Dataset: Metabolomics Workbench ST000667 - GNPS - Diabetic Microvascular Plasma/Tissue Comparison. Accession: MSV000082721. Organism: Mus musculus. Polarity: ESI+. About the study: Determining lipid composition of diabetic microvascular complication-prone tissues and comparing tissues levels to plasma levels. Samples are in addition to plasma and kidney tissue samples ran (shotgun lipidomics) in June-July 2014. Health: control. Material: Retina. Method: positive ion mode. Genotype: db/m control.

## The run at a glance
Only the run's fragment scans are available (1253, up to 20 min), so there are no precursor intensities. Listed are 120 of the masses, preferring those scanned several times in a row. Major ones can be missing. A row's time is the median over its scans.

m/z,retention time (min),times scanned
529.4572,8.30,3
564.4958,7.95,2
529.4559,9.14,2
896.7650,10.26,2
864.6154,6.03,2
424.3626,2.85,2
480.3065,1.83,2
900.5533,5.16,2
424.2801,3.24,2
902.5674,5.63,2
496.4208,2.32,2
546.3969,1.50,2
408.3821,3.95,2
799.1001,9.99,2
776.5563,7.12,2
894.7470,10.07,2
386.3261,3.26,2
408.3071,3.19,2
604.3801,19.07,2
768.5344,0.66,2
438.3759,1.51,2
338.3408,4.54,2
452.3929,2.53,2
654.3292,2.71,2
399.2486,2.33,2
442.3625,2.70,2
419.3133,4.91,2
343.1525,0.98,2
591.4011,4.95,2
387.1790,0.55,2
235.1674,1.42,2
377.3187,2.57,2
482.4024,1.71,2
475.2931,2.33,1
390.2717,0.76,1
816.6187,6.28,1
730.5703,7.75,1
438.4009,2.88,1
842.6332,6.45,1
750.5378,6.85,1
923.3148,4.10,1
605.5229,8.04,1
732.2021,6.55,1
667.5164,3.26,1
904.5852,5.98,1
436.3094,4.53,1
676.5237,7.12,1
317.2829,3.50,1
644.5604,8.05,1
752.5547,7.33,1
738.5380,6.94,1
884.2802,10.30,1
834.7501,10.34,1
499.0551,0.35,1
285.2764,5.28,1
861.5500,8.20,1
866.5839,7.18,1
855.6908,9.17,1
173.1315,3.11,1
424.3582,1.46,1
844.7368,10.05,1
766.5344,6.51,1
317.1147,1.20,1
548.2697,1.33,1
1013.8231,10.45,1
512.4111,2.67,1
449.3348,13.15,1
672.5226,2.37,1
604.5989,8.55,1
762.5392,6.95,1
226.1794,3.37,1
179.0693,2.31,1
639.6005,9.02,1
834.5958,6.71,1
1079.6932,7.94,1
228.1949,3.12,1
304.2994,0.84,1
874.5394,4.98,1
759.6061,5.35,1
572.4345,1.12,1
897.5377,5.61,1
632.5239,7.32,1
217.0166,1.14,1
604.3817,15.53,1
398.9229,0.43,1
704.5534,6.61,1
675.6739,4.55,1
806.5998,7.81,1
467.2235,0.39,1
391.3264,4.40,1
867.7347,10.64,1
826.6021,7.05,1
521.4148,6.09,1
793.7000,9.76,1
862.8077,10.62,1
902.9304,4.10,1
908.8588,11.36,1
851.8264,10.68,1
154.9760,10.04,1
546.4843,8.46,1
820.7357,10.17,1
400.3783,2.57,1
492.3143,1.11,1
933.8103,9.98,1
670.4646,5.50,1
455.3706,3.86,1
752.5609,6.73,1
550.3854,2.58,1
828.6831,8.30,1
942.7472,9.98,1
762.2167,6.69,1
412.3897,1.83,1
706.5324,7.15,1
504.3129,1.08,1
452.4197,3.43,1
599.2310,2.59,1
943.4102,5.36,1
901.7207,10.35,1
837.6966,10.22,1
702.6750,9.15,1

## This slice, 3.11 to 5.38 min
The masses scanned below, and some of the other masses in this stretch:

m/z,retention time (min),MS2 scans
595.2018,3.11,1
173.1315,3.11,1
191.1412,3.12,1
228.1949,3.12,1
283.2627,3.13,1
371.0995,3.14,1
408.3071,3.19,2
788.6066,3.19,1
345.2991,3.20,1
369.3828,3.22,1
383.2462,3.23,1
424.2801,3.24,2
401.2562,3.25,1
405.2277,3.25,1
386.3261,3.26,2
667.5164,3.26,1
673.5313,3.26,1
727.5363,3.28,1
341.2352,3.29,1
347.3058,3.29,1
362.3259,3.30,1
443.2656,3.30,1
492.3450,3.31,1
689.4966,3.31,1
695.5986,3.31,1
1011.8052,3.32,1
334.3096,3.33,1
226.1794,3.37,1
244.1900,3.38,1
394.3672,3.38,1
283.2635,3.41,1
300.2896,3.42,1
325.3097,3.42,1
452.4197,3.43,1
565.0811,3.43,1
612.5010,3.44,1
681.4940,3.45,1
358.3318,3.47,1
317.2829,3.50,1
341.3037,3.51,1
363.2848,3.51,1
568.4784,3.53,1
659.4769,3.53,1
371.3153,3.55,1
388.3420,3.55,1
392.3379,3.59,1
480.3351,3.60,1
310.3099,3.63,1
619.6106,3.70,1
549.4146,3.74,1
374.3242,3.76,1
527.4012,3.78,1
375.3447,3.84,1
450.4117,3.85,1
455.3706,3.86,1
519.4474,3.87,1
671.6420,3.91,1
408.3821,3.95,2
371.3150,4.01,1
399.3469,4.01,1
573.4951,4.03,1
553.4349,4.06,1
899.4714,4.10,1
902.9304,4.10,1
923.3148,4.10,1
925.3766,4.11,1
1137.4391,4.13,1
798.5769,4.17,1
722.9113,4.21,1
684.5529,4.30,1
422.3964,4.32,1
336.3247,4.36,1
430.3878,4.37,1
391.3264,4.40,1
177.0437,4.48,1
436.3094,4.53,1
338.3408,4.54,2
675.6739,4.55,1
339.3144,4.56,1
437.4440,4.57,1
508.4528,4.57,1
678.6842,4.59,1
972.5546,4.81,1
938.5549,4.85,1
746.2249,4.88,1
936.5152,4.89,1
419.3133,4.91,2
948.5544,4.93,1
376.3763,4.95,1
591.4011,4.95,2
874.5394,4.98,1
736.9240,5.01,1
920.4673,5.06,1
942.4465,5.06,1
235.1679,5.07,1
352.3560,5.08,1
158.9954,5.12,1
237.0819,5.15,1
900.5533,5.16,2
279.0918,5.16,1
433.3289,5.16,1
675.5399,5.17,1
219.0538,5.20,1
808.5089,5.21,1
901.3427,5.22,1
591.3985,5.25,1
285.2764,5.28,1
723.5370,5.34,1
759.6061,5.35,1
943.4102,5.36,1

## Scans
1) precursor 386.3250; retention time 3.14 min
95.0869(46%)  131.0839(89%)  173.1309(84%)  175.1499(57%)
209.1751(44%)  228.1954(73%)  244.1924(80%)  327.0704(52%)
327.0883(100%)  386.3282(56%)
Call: Tentative composition C22H44NO4+. Another ion of the same compound would help confirm this. Some main peaks are unassigned, so the spectrum may be mixed.

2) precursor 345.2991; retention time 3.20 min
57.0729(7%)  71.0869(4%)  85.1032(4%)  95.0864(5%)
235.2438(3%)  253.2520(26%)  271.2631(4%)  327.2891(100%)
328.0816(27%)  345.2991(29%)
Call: A weak lead: MG 17:0, C20H40O4, [M+H]+.
Annotated peaks: 95.0864: C7H11+ | 253.2520: C17H33O+ (loss of C3H8O3) | 271.2631: C17H35O2+ (loss of C3H6O2) | 327.2891: C20H39O3+ (loss of H2O) | 345.2991: C20H41O4+ precursor

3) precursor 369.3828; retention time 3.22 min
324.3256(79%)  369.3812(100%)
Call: Likely formula C23H48N2O ([M+H]+, ion C23H49N2O+).
Annotated peaks: 324.3256: C21H42NO+ (loss of C2H7N) | 369.3812: C23H49N2O+ precursor
Candidates for C23H48N2O [M+H]+, with the chance of each: Stearamidopropyl dimethylamine, CCCCCCCCCCCCCCCCCC(=O)NCCCN(C)C (39%) | N-[3-(dimethylamino)propyl]-16-methylheptadecanamide, CC(C)CCCCCCCCCCCCCCC(=O)NCCCN(C)C (28%) | N-[1-(dimethylamino)propan-2-yl]octadecanamide, CCCCCCCCCCCCCCCCCC(=O)NC(C)CN(C)C (8%) | none of these (25%)

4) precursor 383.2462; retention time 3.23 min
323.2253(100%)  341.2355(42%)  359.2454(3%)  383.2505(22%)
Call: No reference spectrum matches. No confident formula. Mass differences fit C2H2O to 341.2355, C2H4O2 to 323.2253.

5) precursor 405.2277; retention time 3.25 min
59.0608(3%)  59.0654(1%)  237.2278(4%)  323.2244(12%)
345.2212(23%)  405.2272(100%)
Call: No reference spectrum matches. Ranked ion formulas (unconfirmed): C24H29N4O2+, score 0.09. Fragments with one fitting formula: 59.0608 C2H7N2+.

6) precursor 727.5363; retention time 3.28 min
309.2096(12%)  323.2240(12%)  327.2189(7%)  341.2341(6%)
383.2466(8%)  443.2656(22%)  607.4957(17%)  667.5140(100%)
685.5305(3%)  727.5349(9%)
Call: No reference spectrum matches. Ranked ion formulas (unconfirmed): C40H76N2O7P+, score 0.24.

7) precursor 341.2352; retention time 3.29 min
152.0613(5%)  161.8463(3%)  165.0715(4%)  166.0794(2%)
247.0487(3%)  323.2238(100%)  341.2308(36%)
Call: Reads as calcium adduct ion (CaC18H37O3+).

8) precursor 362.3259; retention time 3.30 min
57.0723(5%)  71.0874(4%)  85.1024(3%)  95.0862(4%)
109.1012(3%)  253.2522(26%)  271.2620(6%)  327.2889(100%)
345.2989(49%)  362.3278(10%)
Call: Likely the lipid MG 17:0 (C20H40O4, [M+NH4]+).
Annotated peaks: 95.0862: C7H11+ | 253.2522: C17H33O+ | 271.2620: C17H35O2+ (loss of C3H9NO2) | 327.2889: C20H39O3+ (loss of H2O + NH3) | 345.2989: C20H41O4+ (loss of NH3) | 362.3278: C20H44NO4+ precursor

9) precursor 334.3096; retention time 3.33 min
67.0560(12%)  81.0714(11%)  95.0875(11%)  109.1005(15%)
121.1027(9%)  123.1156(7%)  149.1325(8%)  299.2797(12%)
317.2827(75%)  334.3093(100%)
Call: Ion formula C22H40NO+; adduct and structure open. This scan alone may not settle the call.
Annotated peaks: 109.1005: C8H13+ | 149.1325: C11H17+ | 317.2827: C22H37O+ (loss of NH3) | 334.3093: C22H40NO+ precursor

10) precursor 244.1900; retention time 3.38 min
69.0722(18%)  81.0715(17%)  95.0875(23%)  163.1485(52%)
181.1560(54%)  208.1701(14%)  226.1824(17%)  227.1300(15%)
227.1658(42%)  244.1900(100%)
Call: Ion formula C13H26NO3+; adduct and structure open. Another ion of the same compound would help confirm this.

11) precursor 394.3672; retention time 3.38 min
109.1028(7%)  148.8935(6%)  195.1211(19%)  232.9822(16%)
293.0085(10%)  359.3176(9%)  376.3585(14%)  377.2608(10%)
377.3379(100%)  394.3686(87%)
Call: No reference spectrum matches. No confident formula. Mass differences fit H2O to 376.3585.

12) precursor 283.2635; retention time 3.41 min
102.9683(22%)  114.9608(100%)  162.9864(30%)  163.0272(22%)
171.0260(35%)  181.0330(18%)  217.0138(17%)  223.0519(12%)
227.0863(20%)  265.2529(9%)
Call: Tentative composition C18H35O2+. Some main peaks are unassigned, so the spectrum may be mixed.

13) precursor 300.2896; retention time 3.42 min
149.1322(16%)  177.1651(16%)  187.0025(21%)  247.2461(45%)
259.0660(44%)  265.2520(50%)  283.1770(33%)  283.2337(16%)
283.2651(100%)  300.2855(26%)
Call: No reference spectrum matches. No confident formula. Mass differences fit NH3 to 283.2651.

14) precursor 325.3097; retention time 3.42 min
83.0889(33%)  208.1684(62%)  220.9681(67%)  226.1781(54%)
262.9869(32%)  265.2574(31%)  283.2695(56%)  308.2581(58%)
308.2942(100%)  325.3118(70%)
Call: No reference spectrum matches. No confident formula.

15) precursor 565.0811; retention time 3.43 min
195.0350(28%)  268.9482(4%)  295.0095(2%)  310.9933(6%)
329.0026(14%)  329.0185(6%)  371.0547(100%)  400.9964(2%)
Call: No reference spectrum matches. Ranked ion formulas (unconfirmed): C16H27N2O16P2+, score 0.31.

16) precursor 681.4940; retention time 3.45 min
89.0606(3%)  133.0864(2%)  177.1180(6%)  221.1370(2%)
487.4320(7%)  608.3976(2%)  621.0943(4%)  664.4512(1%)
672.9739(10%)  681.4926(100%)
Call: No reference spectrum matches. No confident formula. Fragments with one fitting formula: 133.0864 C6H13O3+, 89.0606 C4H9O2+. Possible markers: 133.0864 (polyethylene glycol unit), 89.0606 (polyethylene glycol unit).

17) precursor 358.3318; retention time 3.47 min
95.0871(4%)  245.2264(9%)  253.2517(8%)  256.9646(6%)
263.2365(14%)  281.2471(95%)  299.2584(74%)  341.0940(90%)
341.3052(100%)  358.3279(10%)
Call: Tentative composition C21H44NO3+.
Annotated peaks: 245.2264: C18H29+ | 253.2517: C17H33O+ | 263.2365: C18H31O+ | 281.2471: C18H33O2+ | 299.2584: C18H35O3+ (loss of C3H9N) | 341.3052: C21H41O3+ (loss of NH3) | 358.3279: C21H44NO3+ precursor

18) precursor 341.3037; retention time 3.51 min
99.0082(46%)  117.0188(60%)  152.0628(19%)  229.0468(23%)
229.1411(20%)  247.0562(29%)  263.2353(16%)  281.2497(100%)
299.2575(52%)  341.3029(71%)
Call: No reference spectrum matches. No confident formula. Mass differences fit C3H6 to 299.2575. Fragments with one fitting formula: 117.0188 C4H5O4+, 99.0082 C4H3O3+.

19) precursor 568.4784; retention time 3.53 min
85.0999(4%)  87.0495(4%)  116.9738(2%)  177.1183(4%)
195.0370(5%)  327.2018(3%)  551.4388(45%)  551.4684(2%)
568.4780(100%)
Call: Tentative composition C30H66NO8+. This scan alone may not settle the call.

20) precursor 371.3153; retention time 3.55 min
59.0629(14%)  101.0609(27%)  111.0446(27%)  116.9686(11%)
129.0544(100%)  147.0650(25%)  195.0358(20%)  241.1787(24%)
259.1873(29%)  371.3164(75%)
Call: Likely Di(2-ethylhexyl) adipate, CCCCC(CC)COC(=O)CCCCC(=O)OCC(CC)CCCC (C22H42O4, [M+H]+). Likely class: Fatty Acyls.
Annotated peaks: 111.0446: C6H7O2+ | 129.0544: C6H9O3+ | 147.0650: C6H11O4+ | 241.1787: C14H25O3+ (*C(=O)CCCCC(=O)OCC(CC)CCCC) | 371.3164: C22H43O4+ precursor
Candidates for C22H42O4 [M+H]+, with the chance of each: Di(2-ethylhexyl) adipate, CCCCC(CC)COC(=O)CCCCC(=O)OCC(CC)CCCC (74%) | Dioctyl adipate, CCCCCCCCOC(=O)CCCCC(=O)OCCCCCCCC (5%) | none of these (21%)

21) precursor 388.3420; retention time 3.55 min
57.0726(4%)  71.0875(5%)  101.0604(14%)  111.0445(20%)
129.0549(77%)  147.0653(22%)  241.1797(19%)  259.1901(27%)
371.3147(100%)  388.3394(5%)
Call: Elutes with scan 20, and together they fit one molecule, C22H42O4, as [M+H]+ there and [M+NH4]+ here. Likely Di(2-ethylhexyl) adipate, CCCCC(CC)COC(=O)CCCCC(=O)OCC(CC)CCCC (C22H42O4, [M+NH4]+). Likely class: Fatty Acyls.
Annotated peaks: 101.0604: C5H9O2+ | 111.0445: C6H7O2+ | 129.0549: C6H9O3+ | 147.0653: C6H11O4+ | 259.1901: C14H27O4+ (*OC(=O)CCCCC(=O)OCC(CC)CCCC) | 371.3147: C22H43O4+ (loss of NH3) | 388.3394: C22H46NO4+ precursor
Candidates for C22H42O4 [M+NH4]+, with the chance of each: Di(2-ethylhexyl) adipate, CCCCC(CC)COC(=O)CCCCC(=O)OCC(CC)CCCC (85%) | Dioctyl adipate, CCCCCCCCOC(=O)CCCCC(=O)OCCCCCCCC (7%) | none of these (8%)

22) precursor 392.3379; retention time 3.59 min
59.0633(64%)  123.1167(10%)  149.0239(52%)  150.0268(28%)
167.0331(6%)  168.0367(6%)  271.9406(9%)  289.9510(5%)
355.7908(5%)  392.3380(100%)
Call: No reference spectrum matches. No confident formula. Fragments with one fitting formula: 123.1167 C9H15+.

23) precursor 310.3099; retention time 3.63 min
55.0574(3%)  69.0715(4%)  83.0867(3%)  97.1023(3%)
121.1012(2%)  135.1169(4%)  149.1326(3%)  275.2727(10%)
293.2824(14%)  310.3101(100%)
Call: A weak lead: FA 20:1 amide, C20H39NO, [M+H]+.
Annotated peaks: 121.1012: C9H13+ | 135.1169: C10H15+ | 149.1326: C11H17+ | 275.2727: C20H35+ (loss of H2O + NH3) | 293.2824: C20H37O+ (loss of NH3) | 310.3101: C20H40NO+ precursor

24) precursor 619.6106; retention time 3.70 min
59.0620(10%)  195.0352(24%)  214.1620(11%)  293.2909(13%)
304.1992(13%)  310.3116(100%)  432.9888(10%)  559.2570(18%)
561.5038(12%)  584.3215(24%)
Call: Comes out with scan 23, and together they fit one molecule, C20H39NO, as [M+H]+ there and [2M+H]+ here. So this ion is probably C40H79N2O2+.

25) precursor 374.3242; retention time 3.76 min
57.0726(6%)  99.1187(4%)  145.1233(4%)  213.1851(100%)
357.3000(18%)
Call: Likely formula C21H40O4 ([M+NH4]+, ion C21H44NO4+). Likely class: Fatty Acyls.
Annotated peaks: 213.1851: C13H25O2+ | 357.3000: C21H41O4+ (loss of NH3)
Candidates for C21H40O4 [M+NH4]+, with the chance of each: CCCCC(CC)C(=O)OCC(C)(C)COC(=O)C(CC)CCCC (41%) | 5-(2-ethylhexanoyloxy)pentyl 2-ethylhexanoate, CCCCC(CC)C(=O)OCCCCCOC(=O)C(CC)CCCC (12%) | [4-(2-ethylhexanoyloxy)-3-methylbutyl] 2-ethylhexanoate, CCCCC(CC)C(=O)OCCC(C)COC(=O)C(CC)CCCC (5%) | 1-(2-ethylhexanoyloxy)pentyl 2-ethylhexanoate, CCCCC(OC(=O)C(CC)CCCC)OC(=O)C(CC)CCCC (4%) | none of these (38%)

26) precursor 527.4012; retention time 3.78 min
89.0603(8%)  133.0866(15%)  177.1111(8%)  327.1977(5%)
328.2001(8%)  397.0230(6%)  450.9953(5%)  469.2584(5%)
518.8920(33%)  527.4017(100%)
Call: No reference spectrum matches. No confident formula. Fragments with one fitting formula: 133.0866 C6H13O3+, 89.0603 C4H9O2+. Possible markers: 133.0866 (polyethylene glycol unit), 89.0603 (polyethylene glycol unit).

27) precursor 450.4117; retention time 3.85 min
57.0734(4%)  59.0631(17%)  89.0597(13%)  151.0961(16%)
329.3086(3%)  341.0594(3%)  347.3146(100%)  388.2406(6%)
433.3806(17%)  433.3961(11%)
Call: Tentative composition C25H56NO5+.
Annotated peaks: 151.0961: C6H15O4+ | 347.3146: C20H43O4+

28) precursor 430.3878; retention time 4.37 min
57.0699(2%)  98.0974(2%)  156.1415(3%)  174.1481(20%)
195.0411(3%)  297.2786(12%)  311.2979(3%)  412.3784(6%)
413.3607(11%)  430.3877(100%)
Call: Ion formula C25H52NO4+; adduct and structure open. Likely class: Fatty Acyls.
Annotated peaks: 57.0699: C4H9+ | 98.0974: C6H12N+ | 174.1481: C9H20NO2+ | 297.2786: C19H37O2+ | 412.3784: C25H50NO3+ (loss of H2O) | 413.3607: C25H49O4+ (loss of NH3) | 430.3877: C25H52NO4+ precursor

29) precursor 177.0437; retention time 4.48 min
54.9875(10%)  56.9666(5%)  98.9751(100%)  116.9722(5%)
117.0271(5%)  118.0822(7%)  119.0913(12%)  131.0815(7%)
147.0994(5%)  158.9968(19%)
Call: Reads as metal adduct ion.

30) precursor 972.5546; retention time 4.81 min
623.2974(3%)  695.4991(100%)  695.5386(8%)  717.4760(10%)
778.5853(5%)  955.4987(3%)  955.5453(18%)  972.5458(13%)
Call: Lipid: PI 44:12 (C53H79O13P, [M+NH4]+).

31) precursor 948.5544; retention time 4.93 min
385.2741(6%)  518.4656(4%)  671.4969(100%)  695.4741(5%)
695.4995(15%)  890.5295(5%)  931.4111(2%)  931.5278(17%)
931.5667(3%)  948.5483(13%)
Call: Lipid: PI 42:10 (C51H79O13P, [M+NH4]+). Only the total of carbons and double bonds is known.
Annotated peaks: 385.2741: C25H37O3+ | 695.4741: C39H67O10+ | 695.4995: C40H72O7P+ | 931.5278: C51H80O13P+ (loss of NH3) | 948.5483: C51H83NO13P+ precursor

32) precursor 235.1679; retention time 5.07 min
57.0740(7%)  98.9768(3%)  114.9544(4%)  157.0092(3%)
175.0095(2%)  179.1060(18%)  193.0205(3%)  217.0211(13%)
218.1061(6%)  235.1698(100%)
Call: Tentative composition C15H23O2+. This spectrum alone may not be enough to confirm it.

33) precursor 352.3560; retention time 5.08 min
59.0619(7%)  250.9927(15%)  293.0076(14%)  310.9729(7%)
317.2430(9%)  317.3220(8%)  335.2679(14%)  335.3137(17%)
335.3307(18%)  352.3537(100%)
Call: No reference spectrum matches. No confident formula. Mass differences fit NH3 to 335.3307.

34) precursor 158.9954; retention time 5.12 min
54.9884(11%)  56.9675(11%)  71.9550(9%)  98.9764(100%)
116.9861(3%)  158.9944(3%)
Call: Reads as inorganic or metal-containing ion.

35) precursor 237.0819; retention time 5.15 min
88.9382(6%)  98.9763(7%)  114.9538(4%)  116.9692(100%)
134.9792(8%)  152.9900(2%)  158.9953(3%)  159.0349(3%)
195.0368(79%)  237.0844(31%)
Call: Reads as inorganic or metal-containing ion.

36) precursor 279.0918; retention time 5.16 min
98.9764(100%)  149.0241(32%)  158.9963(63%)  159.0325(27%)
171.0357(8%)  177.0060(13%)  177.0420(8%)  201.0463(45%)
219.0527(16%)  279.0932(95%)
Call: Ion formula C18H16OP+; adduct and structure open. Some main peaks are unassigned, so the spectrum may be mixed.

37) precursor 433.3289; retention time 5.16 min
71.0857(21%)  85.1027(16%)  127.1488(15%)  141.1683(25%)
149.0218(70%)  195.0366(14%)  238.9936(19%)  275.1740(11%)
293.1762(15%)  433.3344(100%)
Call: Likely formula C27H44O4 ([M+H]+, ion C27H45O4+).

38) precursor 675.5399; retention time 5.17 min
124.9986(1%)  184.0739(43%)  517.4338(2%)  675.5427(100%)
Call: Likely formula C37H75N2O6P ([M+H]+, ion C37H76N2O6P+). Likely class: Sphingolipids.
Annotated peaks: 184.0739: C5H15NO4P+ | 675.5427: C37H76N2O6P+ precursor

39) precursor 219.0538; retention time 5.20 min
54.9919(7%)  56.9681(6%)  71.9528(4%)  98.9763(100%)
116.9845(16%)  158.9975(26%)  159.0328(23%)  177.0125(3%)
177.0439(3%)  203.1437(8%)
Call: Reads as metal adduct ion.

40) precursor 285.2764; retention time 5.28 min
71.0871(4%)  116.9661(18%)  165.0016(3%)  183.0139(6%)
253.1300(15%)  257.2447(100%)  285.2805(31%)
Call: Tentative composition C18H37O2+. Some main peaks are unassigned, so the spectrum may be mixed.

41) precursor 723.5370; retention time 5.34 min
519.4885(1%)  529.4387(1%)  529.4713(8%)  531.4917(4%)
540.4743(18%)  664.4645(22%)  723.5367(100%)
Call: A weak lead: SM 34:2;O2, C39H77N2O6P, [M+Na]+.
Annotated peaks: 664.4645: C36H68NNaO6P+ (loss of C3H9N) | 723.5367: C39H77N2NaO6P+ precursor

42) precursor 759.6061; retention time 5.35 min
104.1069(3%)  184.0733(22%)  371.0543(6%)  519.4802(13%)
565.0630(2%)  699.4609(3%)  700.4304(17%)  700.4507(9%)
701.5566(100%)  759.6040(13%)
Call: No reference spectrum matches. Ranked ion formulas (unconfirmed): C42H83N2O9+, score 0.10.

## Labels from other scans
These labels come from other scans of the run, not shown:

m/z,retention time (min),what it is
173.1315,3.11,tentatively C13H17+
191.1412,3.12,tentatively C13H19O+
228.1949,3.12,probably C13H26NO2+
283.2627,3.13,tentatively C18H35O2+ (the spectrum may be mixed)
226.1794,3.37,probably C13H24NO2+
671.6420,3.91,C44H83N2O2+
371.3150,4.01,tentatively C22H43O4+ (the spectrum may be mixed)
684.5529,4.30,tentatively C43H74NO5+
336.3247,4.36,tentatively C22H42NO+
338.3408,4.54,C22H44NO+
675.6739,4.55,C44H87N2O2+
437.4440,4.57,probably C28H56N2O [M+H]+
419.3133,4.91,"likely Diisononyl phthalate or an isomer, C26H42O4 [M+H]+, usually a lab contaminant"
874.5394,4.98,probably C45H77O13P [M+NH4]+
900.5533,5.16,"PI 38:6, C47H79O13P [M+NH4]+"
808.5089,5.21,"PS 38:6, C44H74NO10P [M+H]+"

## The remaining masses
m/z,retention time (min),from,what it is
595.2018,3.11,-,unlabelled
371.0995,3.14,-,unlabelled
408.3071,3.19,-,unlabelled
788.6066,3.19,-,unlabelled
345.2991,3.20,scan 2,"tentatively MG 17:0, C20H40O4 [M+H]+"
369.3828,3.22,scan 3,probably C23H48N2O [M+H]+
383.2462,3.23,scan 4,unlabelled
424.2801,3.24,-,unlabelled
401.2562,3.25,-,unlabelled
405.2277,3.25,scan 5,unlabelled
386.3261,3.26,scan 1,tentatively C22H44NO4+ (the spectrum may be mixed)
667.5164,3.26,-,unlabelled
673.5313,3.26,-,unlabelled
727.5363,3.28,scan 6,unlabelled
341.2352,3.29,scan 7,probably a calcium adduct ion
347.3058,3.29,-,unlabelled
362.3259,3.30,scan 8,"likely MG 17:0, C20H40O4 [M+NH4]+"
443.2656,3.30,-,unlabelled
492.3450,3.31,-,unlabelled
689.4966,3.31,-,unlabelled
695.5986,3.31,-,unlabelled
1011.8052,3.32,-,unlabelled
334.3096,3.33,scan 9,probably C22H40NO+
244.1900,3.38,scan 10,probably C13H26NO3+
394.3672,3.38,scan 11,unlabelled
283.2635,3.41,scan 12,tentatively C18H35O2+ (the spectrum may be mixed)
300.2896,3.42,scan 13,unlabelled
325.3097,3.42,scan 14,unlabelled
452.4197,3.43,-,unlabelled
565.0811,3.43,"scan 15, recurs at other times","unlabelled (perhaps background, or a peak's tail)"
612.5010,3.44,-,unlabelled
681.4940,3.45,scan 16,unlabelled
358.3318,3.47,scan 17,tentatively C21H44NO3+
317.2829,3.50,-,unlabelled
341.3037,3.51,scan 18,unlabelled
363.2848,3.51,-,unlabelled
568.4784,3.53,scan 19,tentatively C30H66NO8+
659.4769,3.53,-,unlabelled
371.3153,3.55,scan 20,"likely Di(2-ethylhexyl) adipate, C22H42O4 [M+H]+, usually a lab contaminant"
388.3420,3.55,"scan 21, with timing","probably [M+NH4]+ of the molecule that gives 371.3153 (likely Di(2-ethylhexyl) adipate), usually a lab contaminant"
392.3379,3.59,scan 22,unlabelled
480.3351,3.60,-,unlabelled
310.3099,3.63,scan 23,"tentatively FA 20:1 amide, C20H39NO [M+H]+"
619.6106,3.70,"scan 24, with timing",probably [2M+H]+ of the molecule that gives 310.3099 (tentatively FA 20:1 amide)
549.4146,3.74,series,"probably a PEG-type polymer or detergent, one of a series 44.026 Da apart in neutral mass"
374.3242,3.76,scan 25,probably C21H40O4 [M+NH4]+
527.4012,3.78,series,"probably a PEG-type polymer or detergent, one of a series 44.026 Da apart in neutral mass"
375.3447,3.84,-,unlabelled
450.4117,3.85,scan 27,tentatively C25H56NO5+
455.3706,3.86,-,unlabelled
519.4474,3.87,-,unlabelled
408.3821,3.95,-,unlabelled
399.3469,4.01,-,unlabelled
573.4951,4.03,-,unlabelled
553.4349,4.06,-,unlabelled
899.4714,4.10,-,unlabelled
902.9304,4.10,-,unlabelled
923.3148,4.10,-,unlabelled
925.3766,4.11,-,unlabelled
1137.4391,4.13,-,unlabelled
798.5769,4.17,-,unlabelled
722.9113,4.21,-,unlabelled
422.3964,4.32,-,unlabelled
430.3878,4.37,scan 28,C25H52NO4+
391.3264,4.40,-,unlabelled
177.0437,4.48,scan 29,probably a metal adduct ion
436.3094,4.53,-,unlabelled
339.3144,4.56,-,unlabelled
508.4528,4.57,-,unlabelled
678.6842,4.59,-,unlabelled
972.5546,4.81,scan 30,"PI 44:12, C53H79O13P [M+NH4]+"
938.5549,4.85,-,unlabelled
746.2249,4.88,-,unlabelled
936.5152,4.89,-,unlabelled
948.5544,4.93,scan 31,"PI 42:10, C51H79O13P [M+NH4]+"
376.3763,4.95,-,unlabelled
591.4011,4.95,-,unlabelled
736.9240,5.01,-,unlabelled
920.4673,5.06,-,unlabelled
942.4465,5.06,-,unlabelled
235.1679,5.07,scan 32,tentatively C15H23O2+
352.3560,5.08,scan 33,unlabelled
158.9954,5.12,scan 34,probably an inorganic or metal-containing ion
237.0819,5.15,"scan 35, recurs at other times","probably an inorganic or metal-containing ion (perhaps background, or a peak's tail)"
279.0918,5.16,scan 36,probably C18H16OP+ (the spectrum may be mixed)
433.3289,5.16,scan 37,probably C27H44O4 [M+H]+
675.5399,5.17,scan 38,probably C37H75N2O6P [M+H]+
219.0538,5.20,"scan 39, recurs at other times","probably a metal adduct ion (perhaps background, or a peak's tail)"
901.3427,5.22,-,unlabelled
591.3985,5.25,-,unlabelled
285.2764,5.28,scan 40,tentatively C18H37O2+ (the spectrum may be mixed)
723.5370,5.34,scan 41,"tentatively SM 34:2;O2, C39H77N2O6P [M+Na]+"
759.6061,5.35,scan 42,unlabelled
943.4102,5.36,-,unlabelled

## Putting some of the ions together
- At 3.55 min, 2 masses probably come from one molecule, likely Di(2-ethylhexyl) adipate (C22H42O4), usually a lab contaminant: 371.3153 [M+H]+ and 388.3420 [M+NH4]+.
- At 3.63 min, 2 masses probably come from one molecule, tentatively FA 20:1 amide (C20H39NO): 310.3099 [M+H]+ and 619.6106 [2M+H]+.